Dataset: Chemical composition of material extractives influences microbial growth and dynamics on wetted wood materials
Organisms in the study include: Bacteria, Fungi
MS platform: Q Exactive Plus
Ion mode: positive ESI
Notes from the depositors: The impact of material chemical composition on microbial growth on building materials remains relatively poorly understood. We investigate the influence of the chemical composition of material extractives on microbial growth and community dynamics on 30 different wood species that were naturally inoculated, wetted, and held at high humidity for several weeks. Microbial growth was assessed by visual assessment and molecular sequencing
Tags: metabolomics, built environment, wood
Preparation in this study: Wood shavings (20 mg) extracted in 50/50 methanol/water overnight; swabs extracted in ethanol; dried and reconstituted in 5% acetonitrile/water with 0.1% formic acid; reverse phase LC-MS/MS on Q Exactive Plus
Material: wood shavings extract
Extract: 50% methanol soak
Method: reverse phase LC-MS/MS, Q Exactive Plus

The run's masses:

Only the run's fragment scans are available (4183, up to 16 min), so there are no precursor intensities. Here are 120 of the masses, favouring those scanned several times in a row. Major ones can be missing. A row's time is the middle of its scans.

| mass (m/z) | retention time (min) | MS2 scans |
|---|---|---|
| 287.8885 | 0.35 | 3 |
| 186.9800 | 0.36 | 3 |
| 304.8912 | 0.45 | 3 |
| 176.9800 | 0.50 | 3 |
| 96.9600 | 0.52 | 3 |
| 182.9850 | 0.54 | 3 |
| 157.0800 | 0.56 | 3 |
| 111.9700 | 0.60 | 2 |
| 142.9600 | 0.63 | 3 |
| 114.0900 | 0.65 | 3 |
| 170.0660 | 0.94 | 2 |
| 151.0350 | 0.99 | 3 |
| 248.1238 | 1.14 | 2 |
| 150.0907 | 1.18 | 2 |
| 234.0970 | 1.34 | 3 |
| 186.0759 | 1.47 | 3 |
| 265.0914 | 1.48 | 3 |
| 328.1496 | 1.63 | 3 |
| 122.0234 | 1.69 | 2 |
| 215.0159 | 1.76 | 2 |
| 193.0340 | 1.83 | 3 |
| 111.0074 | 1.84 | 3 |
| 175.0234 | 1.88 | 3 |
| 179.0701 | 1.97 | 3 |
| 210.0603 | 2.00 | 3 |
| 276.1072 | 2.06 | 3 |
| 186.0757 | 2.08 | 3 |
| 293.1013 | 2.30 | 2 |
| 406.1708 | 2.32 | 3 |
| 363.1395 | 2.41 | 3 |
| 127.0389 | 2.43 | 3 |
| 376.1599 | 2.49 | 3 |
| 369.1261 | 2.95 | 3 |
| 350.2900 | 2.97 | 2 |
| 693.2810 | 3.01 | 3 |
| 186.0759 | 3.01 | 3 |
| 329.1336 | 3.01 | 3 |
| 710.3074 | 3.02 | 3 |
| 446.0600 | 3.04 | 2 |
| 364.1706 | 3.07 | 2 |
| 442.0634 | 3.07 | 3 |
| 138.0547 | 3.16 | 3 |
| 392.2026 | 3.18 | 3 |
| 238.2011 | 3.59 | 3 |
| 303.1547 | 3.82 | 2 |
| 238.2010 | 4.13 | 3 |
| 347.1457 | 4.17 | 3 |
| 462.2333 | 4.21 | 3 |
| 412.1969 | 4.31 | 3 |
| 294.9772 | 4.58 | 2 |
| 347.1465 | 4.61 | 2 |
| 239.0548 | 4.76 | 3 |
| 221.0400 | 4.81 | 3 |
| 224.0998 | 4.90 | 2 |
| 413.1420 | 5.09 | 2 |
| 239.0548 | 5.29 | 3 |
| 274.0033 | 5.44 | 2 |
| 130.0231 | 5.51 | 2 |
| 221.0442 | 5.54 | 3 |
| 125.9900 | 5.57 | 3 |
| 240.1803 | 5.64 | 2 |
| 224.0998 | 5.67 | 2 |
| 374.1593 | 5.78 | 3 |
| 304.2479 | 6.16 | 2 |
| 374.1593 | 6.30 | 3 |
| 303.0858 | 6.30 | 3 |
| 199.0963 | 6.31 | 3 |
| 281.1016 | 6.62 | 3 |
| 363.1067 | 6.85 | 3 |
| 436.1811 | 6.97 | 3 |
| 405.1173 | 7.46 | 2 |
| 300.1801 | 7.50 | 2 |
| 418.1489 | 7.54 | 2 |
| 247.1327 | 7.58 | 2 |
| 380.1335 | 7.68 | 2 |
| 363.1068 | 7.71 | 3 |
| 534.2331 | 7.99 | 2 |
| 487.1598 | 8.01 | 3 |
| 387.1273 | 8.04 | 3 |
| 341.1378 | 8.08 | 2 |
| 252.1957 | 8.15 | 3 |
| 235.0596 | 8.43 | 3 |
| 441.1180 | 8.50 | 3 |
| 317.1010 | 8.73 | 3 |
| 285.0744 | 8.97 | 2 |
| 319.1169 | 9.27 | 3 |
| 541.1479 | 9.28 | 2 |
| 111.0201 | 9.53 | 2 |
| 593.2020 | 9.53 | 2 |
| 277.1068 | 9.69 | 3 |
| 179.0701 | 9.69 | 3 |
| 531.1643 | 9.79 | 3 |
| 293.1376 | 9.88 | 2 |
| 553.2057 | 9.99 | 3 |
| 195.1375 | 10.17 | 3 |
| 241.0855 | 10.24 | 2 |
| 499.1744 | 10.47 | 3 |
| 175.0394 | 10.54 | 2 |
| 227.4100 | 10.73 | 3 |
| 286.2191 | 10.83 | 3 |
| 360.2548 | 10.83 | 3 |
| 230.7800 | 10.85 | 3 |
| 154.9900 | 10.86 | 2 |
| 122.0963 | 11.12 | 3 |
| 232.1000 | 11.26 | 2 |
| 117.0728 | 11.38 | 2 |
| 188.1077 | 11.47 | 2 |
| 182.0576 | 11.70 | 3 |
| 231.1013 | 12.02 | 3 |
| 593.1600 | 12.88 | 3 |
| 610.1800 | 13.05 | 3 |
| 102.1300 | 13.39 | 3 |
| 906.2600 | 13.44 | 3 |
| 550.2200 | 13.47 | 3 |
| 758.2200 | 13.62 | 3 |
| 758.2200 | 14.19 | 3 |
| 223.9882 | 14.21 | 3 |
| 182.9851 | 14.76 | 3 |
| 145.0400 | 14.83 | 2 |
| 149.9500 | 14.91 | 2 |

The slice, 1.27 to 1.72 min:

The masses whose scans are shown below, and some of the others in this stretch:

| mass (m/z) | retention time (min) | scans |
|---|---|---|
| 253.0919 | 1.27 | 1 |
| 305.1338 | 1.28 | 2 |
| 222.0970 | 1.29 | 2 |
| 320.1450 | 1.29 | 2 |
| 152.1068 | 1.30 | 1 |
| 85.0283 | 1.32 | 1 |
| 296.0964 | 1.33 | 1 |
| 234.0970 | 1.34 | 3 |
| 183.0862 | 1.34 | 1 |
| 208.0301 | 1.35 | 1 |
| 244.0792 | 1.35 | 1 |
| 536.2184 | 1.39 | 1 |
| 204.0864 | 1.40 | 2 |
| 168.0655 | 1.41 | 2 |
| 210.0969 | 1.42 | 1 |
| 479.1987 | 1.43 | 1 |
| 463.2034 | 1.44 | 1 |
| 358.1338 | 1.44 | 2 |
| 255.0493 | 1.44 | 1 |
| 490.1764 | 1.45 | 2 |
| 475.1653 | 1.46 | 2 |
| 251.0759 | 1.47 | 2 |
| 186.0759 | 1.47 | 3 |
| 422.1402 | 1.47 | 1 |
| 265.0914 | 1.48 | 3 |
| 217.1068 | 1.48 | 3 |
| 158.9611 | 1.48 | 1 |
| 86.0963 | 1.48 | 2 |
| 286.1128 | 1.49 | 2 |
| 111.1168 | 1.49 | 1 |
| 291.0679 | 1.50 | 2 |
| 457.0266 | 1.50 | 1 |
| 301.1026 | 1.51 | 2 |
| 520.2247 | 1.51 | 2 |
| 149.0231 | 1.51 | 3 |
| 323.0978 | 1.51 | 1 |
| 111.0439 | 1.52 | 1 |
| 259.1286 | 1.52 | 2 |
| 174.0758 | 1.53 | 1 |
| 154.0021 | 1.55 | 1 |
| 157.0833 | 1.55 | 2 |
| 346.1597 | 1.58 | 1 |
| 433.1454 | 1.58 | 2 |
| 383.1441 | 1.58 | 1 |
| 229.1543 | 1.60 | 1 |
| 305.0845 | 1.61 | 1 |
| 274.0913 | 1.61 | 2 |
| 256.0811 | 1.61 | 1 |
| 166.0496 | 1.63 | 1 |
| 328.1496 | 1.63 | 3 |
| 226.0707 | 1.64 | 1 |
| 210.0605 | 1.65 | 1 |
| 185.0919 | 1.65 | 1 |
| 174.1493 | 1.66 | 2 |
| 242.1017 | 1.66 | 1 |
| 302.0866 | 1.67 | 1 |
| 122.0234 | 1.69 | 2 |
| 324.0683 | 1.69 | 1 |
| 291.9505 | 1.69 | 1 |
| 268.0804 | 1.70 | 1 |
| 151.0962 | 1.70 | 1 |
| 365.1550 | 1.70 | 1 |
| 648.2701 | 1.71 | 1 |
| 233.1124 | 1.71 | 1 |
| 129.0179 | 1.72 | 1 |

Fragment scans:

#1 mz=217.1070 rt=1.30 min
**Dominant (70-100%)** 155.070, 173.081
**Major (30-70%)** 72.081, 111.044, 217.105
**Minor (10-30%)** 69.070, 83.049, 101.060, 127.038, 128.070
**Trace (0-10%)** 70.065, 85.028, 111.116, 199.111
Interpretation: [M+H]+ of C10H16O5; best candidate, uncertain: Lactone G (AA-DEG), O=C1CCCCC(=O)OCCOCCO1.
Candidates, with the chance of each:
  Lactone G (AA-DEG), O=C1CCCCC(=O)OCCOCCO1 as [M+H]+ (63%)
  bis(2-hydroxyethyl) hexanedioate, O=C(CCCCC(=O)OCCO)OCCO as [M+H-H2O]+ (7%)
  6-[2-(2-hydroxyethoxy)ethoxy]-6-oxohexanoic acid, O=C(O)CCCCC(=O)OCCOCCO as [M+H-H2O]+ (6%)
  other (24%)
Assigned peaks:
  69.070 = C5H9+
  83.049 = C5H7O+
  85.028 = C4H5O2+
  101.060 = C5H9O2+
  111.044 = C6H7O2+
  111.116 = C8H15+
  127.038 = C6H7O3+
  155.070 = C8H11O3+
  173.081 = C8H13O4+
  217.105 = C10H17O5+ (precursor)

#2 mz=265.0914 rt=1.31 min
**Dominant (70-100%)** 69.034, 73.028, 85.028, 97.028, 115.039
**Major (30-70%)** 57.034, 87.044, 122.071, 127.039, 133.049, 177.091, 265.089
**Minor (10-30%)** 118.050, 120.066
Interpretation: Ion formula C10H17O8+; adduct and structure open.
Assigned peaks:
  57.034 = C3H5O+
  69.034 = C4H5O+
  73.028 = C3H5O2+
  85.028 = C4H5O2+
  87.044 = C4H7O2+
  97.028 = C5H5O2+
  115.039 = C5H7O3+
  127.039 = C6H7O3+
  133.049 = C5H9O4+
  265.089 = C10H17O8+ (precursor)

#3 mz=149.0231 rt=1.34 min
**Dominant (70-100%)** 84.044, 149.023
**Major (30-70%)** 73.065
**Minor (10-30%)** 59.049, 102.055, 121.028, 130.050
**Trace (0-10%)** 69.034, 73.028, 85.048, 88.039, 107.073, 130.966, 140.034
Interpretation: Best ion formula, uncertain: C8H5O3+. Possibly formed in the source. Much of the strong signal is not assigned to this ion.

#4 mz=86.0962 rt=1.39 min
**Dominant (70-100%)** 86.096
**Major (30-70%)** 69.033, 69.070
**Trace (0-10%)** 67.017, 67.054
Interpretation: Ion formula C5H12N+; adduct and structure open.
Assigned peaks:
  69.070 = C5H9+
  86.096 = C5H12N+ (precursor)

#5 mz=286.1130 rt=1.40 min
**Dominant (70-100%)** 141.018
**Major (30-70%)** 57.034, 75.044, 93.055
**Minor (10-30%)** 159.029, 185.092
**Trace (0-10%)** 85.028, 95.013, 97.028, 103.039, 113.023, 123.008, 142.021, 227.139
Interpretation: Ion C9H20NO9+, likely [M+NH4]+ of C9H16O9; structure open.
Assigned peaks:
  57.034 = C3H5O+
  75.044 = C3H7O2+
  85.028 = C4H5O2+
  93.055 = C3H9O3+
  95.013 = C5H3O2+
  141.018 = C6H5O4+
  159.029 = C6H7O5+

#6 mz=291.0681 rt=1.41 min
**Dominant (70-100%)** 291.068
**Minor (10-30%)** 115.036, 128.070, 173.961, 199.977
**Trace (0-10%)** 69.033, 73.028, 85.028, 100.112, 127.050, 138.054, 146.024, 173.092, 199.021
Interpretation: Elutes with scan 5, and together they fit one molecule, C9H16O9, as [M+NH4]+ there and [M+Na]+ here. From this scan alone: Mass differences fit C6H8O6 to 115.036. By mass alone: 73.028 C3H5O2+.

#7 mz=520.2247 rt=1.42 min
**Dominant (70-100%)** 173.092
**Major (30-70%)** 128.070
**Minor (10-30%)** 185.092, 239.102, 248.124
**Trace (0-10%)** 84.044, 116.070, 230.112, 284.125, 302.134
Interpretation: [M+H]+ of C20H33N5O11; a weak lead is CC(O)C(=O)NC(C)C(=O)NC(CCC(=O)NC(CCCC(N)C(=O)O)C(=O)NCC(=O)O)C(=O)O or something close to it. Likely class: Carboxylic acids and derivatives.
Candidates for C20H33N5O11 [M+H]+, with the chance of each:
  CC(O)C(=O)NC(C)C(=O)NC(CCC(=O)NC(CCCC(N)C(=O)O)C(=O)NCC(=O)O)C(=O)O (40%)
  other (60%)
Assigned peaks:
  84.044 = C4H6NO+
  116.070 = C5H10NO2+
  128.070 = C6H10NO2+
  173.092 = C7H13N2O3+
  185.092 = C8H13N2O3+
  230.112 = C9H16N3O4+
  239.102 = C11H15N2O4+
  248.124 = C9H18N3O5+
  284.125 = C12H18N3O5+
  302.134 = C12H20N3O6+

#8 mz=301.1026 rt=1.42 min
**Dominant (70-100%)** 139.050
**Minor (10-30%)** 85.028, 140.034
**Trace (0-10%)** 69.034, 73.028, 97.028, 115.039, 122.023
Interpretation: Ion C12H17N2O7+, likely [M+H]+ of C12H16N2O7; structure open.
Assigned peaks:
  69.034 = C4H5O+
  85.028 = C4H5O2+
  97.028 = C5H5O2+
  122.023 = C6H4NO2+
  139.050 = C6H7N2O2+
  140.034 = C6H6NO3+

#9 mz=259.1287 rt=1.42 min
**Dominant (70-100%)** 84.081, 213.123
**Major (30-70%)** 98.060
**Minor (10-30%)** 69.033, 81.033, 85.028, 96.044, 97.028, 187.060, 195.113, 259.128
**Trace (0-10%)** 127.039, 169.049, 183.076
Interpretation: Ion C11H19N2O5+, likely [M+H]+ of C11H18N2O5; structure open. Likely class: Carboxylic acids and derivatives.
Assigned peaks:
  69.033 = C4H5O+
  81.033 = C5H5O+
  84.081 = C5H10N+
  85.028 = C4H5O2+
  96.044 = C5H6NO+
  97.028 = C5H5O2+
  98.060 = C5H8NO+
  127.039 = C6H7O3+
  169.049 = C8H9O4+
  183.076 = C8H11N2O3+
  187.060 = C8H11O5+
  195.113 = C10H15N2O2+
  213.123 = C10H17N2O3+
  259.128 = C11H19N2O5+ (precursor)

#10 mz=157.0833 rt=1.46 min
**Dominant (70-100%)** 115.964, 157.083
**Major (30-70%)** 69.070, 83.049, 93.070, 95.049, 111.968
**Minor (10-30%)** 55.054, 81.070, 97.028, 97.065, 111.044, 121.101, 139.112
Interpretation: Unassigned.

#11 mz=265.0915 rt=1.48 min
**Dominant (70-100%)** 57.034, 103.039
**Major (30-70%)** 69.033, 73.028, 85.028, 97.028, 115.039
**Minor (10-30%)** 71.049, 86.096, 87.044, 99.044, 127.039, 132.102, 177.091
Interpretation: Mass differences fit C6H10O5 to 103.039, C6H12O6 to 85.028. By mass alone: 115.039 C5H7O3+, 103.039 C4H7O3+, 87.044 C4H7O2+, 86.096 C5H12N+, 85.028 C4H5O2+, 73.028 C3H5O2+, 57.034 C3H5O+. Formula candidates: C11H13N4O4+ 0.08.

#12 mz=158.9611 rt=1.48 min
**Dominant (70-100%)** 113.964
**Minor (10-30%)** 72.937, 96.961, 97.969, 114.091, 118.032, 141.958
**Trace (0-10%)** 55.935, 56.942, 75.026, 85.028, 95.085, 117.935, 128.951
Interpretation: Reads as inorganic or metal-containing ion.

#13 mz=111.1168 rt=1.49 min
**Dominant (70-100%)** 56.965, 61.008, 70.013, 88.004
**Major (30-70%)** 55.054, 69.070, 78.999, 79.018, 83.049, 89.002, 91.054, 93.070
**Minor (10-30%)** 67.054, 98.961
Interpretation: Best ion formula, uncertain: C8H15+. Another ion of the same compound would help confirm this. Much of the strong signal is not assigned to this ion.

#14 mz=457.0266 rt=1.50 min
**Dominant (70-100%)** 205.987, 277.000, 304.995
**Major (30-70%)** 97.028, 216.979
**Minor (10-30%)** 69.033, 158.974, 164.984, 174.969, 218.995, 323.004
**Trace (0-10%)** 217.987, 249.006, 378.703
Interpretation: Formula candidates: C14H17O15S+ 0.20.

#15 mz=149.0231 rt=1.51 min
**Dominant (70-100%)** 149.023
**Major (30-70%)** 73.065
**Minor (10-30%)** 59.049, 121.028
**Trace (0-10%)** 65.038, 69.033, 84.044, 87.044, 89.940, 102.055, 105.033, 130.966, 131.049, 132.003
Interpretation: Best ion formula, uncertain: C8H5O3+. This scan alone may not settle the call.

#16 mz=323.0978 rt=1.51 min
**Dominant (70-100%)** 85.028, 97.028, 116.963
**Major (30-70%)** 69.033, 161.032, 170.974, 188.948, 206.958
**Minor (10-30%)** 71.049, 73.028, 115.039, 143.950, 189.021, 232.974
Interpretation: Likely iron adduct ion: FeC12H27O4S+.

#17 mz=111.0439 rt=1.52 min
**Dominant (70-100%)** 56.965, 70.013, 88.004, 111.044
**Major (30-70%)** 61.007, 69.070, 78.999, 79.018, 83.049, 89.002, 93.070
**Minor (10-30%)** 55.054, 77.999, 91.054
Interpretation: Ion C6H7O2+, likely [M+H]+ of C6H6O2; structure open. Much of the strong signal is not assigned to this ion.

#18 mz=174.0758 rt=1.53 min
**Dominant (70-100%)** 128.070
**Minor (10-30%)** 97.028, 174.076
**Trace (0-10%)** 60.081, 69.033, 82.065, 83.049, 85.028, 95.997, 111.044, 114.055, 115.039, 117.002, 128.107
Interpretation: Ion C7H12NO4+, likely [M+H]+ of C7H11NO4; structure open.
Assigned peaks:
  60.081 = C3H10N+
  69.033 = C4H5O+
  82.065 = C5H8N+
  83.049 = C5H7O+
  85.028 = C4H5O2+
  97.028 = C5H5O2+
  111.044 = C6H7O2+
  114.055 = C5H8NO2+
  115.039 = C5H7O3+
  128.070 = C6H10NO2+
  174.076 = C7H12NO4+ (precursor)

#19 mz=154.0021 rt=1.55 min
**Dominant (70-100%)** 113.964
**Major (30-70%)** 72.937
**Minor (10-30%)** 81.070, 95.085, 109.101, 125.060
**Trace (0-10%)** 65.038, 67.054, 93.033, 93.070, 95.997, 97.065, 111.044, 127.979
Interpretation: No annotation.

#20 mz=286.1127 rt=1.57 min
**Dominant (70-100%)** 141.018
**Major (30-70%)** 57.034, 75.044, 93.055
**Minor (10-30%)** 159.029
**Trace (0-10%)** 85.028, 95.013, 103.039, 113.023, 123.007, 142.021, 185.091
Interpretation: Ion C9H20NO9+, likely [M+NH4]+ of C9H16O9; structure open.
Assigned peaks:
  57.034 = C3H5O+
  75.044 = C3H7O2+
  85.028 = C4H5O2+
  93.055 = C3H9O3+
  95.013 = C5H3O2+
  141.018 = C6H5O4+
  159.029 = C6H7O5+

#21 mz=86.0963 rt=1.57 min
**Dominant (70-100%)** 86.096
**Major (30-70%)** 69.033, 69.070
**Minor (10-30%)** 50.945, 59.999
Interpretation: Ion formula C5H12N+; adduct and structure open.

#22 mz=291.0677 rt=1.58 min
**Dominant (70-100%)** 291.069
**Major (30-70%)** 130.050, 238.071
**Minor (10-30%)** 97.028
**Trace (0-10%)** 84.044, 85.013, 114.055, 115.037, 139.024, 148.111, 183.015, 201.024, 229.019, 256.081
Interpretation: Appears at about the same time as scan 5, and the two masses fit one molecule, C9H16O9, as [M+NH4]+ there and [M+Na]+ here. Without that clue: Mass differences fit C6H8O6 to 115.037. By mass alone: 130.050 C5H8NO3+, 114.055 C5H8NO2+, 84.044 C4H6NO+.

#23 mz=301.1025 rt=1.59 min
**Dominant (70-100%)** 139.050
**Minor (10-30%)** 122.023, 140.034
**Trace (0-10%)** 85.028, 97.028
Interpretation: Ion C12H17N2O7+, likely [M+H]+ of C12H16N2O7; structure open.
Assigned peaks:
  85.028 = C4H5O2+
  122.023 = C6H4NO2+
  139.050 = C6H7N2O2+
  140.034 = C6H6NO3+

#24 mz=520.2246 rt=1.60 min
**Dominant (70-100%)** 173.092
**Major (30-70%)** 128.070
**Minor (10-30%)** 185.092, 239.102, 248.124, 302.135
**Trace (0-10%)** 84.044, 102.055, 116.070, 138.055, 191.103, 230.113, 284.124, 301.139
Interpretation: [M+H]+ of C20H33N5O11; a weak lead is CC(O)C(=O)NC(C)C(=O)NC(CCC(=O)NC(CCCC(N)C(=O)O)C(=O)NCC(=O)O)C(=O)O or something close to it. Likely class: Carboxylic acids and derivatives.
Candidates for C20H33N5O11 [M+H]+, with the chance of each:
  CC(O)C(=O)NC(C)C(=O)NC(CCC(=O)NC(CCCC(N)C(=O)O)C(=O)NCC(=O)O)C(=O)O (40%)
  other (60%)
Assigned peaks:
  84.044 = C4H6NO+
  102.055 = C4H8NO2+
  116.070 = C5H10NO2+
  128.070 = C6H10NO2+
  138.055 = C7H8NO2+
  173.092 = C7H13N2O3+
  185.092 = C8H13N2O3+
  230.113 = C9H16N3O4+
  239.102 = C11H15N2O4+
  248.124 = C9H18N3O5+
  284.124 = C12H18N3O5+
  302.135 = C12H20N3O6+

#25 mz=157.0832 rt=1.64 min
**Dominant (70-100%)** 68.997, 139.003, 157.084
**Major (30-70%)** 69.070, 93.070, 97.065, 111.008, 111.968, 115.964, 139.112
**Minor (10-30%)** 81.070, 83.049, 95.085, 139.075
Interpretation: Best ion formula, uncertain: C6H14NaO3+. This scan alone may not settle the call.

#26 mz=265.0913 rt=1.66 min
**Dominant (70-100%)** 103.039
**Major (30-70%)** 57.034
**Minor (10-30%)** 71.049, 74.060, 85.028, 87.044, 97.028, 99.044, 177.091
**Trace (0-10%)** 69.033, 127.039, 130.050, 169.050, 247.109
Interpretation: Ion formula C10H17O8+; adduct and structure open.
Assigned peaks:
  57.034 = C3H5O+
  69.033 = C4H5O+
  71.049 = C4H7O+
  85.028 = C4H5O2+
  87.044 = C4H7O2+
  97.028 = C5H5O2+
  99.044 = C5H7O2+
  103.039 = C4H7O3+
  127.039 = C6H7O3+
  169.050 = C8H9O4+

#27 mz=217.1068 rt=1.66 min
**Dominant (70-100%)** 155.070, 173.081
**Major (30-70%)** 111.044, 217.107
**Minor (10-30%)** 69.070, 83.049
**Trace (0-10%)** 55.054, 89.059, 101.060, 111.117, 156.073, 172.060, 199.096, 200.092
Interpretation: Ion formula C10H17O5+; adduct and structure open.
Assigned peaks:
  55.054 = C4H7+
  69.070 = C5H9+
  83.049 = C5H7O+
  89.059 = C4H9O2+
  101.060 = C5H9O2+
  111.044 = C6H7O2+
  111.117 = C8H15+
  155.070 = C8H11O3+
  173.081 = C8H13O4+
  199.096 = C10H15O4+
  217.107 = C10H17O5+ (precursor)

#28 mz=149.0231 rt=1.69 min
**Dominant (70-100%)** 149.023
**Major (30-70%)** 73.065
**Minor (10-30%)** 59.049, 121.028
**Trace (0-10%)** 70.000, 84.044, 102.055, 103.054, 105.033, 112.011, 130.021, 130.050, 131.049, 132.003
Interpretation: Ion formula C8H5O3+; adduct and structure open. This scan alone may not settle the call.

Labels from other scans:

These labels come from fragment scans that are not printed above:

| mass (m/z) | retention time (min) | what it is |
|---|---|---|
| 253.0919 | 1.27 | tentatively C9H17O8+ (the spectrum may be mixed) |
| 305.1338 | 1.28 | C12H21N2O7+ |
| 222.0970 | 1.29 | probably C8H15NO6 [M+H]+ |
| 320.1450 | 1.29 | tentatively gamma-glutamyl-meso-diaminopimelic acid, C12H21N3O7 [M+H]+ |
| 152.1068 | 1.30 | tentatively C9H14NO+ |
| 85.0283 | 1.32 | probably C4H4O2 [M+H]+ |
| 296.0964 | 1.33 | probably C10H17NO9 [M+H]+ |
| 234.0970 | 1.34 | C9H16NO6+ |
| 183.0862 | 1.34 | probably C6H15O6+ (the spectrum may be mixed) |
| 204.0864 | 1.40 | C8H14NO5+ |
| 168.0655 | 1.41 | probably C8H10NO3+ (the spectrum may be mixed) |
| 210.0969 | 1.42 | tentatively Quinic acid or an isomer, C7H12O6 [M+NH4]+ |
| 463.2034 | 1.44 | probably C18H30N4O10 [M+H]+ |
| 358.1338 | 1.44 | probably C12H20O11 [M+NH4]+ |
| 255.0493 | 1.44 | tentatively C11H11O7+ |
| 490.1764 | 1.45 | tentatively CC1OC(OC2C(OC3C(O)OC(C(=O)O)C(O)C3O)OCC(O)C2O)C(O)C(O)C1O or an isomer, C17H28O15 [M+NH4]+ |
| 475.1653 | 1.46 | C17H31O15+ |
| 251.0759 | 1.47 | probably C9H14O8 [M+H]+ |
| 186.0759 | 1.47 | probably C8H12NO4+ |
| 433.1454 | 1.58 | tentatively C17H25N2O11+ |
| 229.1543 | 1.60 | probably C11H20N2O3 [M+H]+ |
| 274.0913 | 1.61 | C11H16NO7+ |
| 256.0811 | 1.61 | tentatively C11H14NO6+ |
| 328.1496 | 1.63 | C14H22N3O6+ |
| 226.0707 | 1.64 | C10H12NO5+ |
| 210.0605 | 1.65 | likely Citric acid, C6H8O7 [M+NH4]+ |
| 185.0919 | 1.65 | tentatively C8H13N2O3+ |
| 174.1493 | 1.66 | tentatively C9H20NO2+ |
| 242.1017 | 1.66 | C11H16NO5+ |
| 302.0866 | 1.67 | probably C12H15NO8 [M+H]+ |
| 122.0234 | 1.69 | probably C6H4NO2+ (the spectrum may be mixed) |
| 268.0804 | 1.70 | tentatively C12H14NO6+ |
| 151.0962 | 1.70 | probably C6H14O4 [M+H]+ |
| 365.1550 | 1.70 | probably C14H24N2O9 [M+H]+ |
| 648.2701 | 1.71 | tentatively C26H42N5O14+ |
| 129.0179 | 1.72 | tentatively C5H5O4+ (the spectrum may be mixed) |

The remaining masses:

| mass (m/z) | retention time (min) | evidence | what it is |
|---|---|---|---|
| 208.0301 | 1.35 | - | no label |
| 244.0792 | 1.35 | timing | probably [M+Na]+ of the molecule that gives 222.0970 (C8H15NO6) |
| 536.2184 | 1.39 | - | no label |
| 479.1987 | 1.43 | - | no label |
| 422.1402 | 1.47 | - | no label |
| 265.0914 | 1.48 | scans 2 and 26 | C10H17O8+ |
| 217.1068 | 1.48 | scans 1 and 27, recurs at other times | tentatively Lactone G (AA-DEG), C10H16O5 [M+H]+, usually a lab contaminant (perhaps background, or a peak's tail) |
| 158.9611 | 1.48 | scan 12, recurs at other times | probably an inorganic or metal-containing ion (perhaps background, or a peak's tail) |
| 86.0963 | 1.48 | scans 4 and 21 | C5H12N+ |
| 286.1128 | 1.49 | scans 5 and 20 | probably C9H16O9 [M+NH4]+ |
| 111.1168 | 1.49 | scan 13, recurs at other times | tentatively C8H15+ (the spectrum may be mixed) (perhaps background, or a peak's tail) |
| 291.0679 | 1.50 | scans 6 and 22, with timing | probably [M+Na]+ of the molecule that gives 286.1128 (C9H16O9) |
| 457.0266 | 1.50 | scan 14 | no label |
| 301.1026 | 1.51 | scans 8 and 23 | probably C12H16N2O7 [M+H]+ |
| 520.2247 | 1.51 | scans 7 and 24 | tentatively CC(O)C(=O)NC(C)C(=O)NC(CCC(=O)NC(CCCC(N)C(=O)O)C(=O)NCC(=O)O)C(=O)O or an isomer, C20H33N5O11 [M+H]+ |
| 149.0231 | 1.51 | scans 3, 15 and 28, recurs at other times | tentatively C8H5O3+ (the spectrum may be mixed) (perhaps background, or a peak's tail) |
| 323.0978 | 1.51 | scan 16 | probably an iron adduct ion |
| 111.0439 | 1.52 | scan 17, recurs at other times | probably C6H6O2 [M+H]+ (the spectrum may be mixed) (perhaps background, or a peak's tail) |
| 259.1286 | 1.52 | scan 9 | probably C11H18N2O5 [M+H]+ |
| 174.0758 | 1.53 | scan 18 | probably C7H11NO4 [M+H]+ |
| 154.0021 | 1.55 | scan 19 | no label |
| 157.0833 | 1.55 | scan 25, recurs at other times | tentatively C6H14NaO3+ (perhaps background, or a peak's tail) |
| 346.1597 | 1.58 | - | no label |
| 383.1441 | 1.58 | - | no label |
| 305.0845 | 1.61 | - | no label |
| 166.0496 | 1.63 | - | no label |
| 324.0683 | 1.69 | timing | probably [M+Na]+ of the molecule that gives 302.0866 (C12H15NO8) |
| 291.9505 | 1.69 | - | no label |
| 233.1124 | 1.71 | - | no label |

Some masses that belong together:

- At 1.29 min, 2 masses probably come from one molecule, C8H15NO6: 222.0970 [M+H]+ and 244.0792 [M+Na]+.
- At 1.49 min, 2 masses probably come from one molecule, C9H16O9: 286.1128 [M+NH4]+ and 291.0679 [M+Na]+.
- At 1.67 min, 2 masses probably come from one molecule, C12H15NO8: 302.0866 [M+H]+ and 324.0683 [M+Na]+.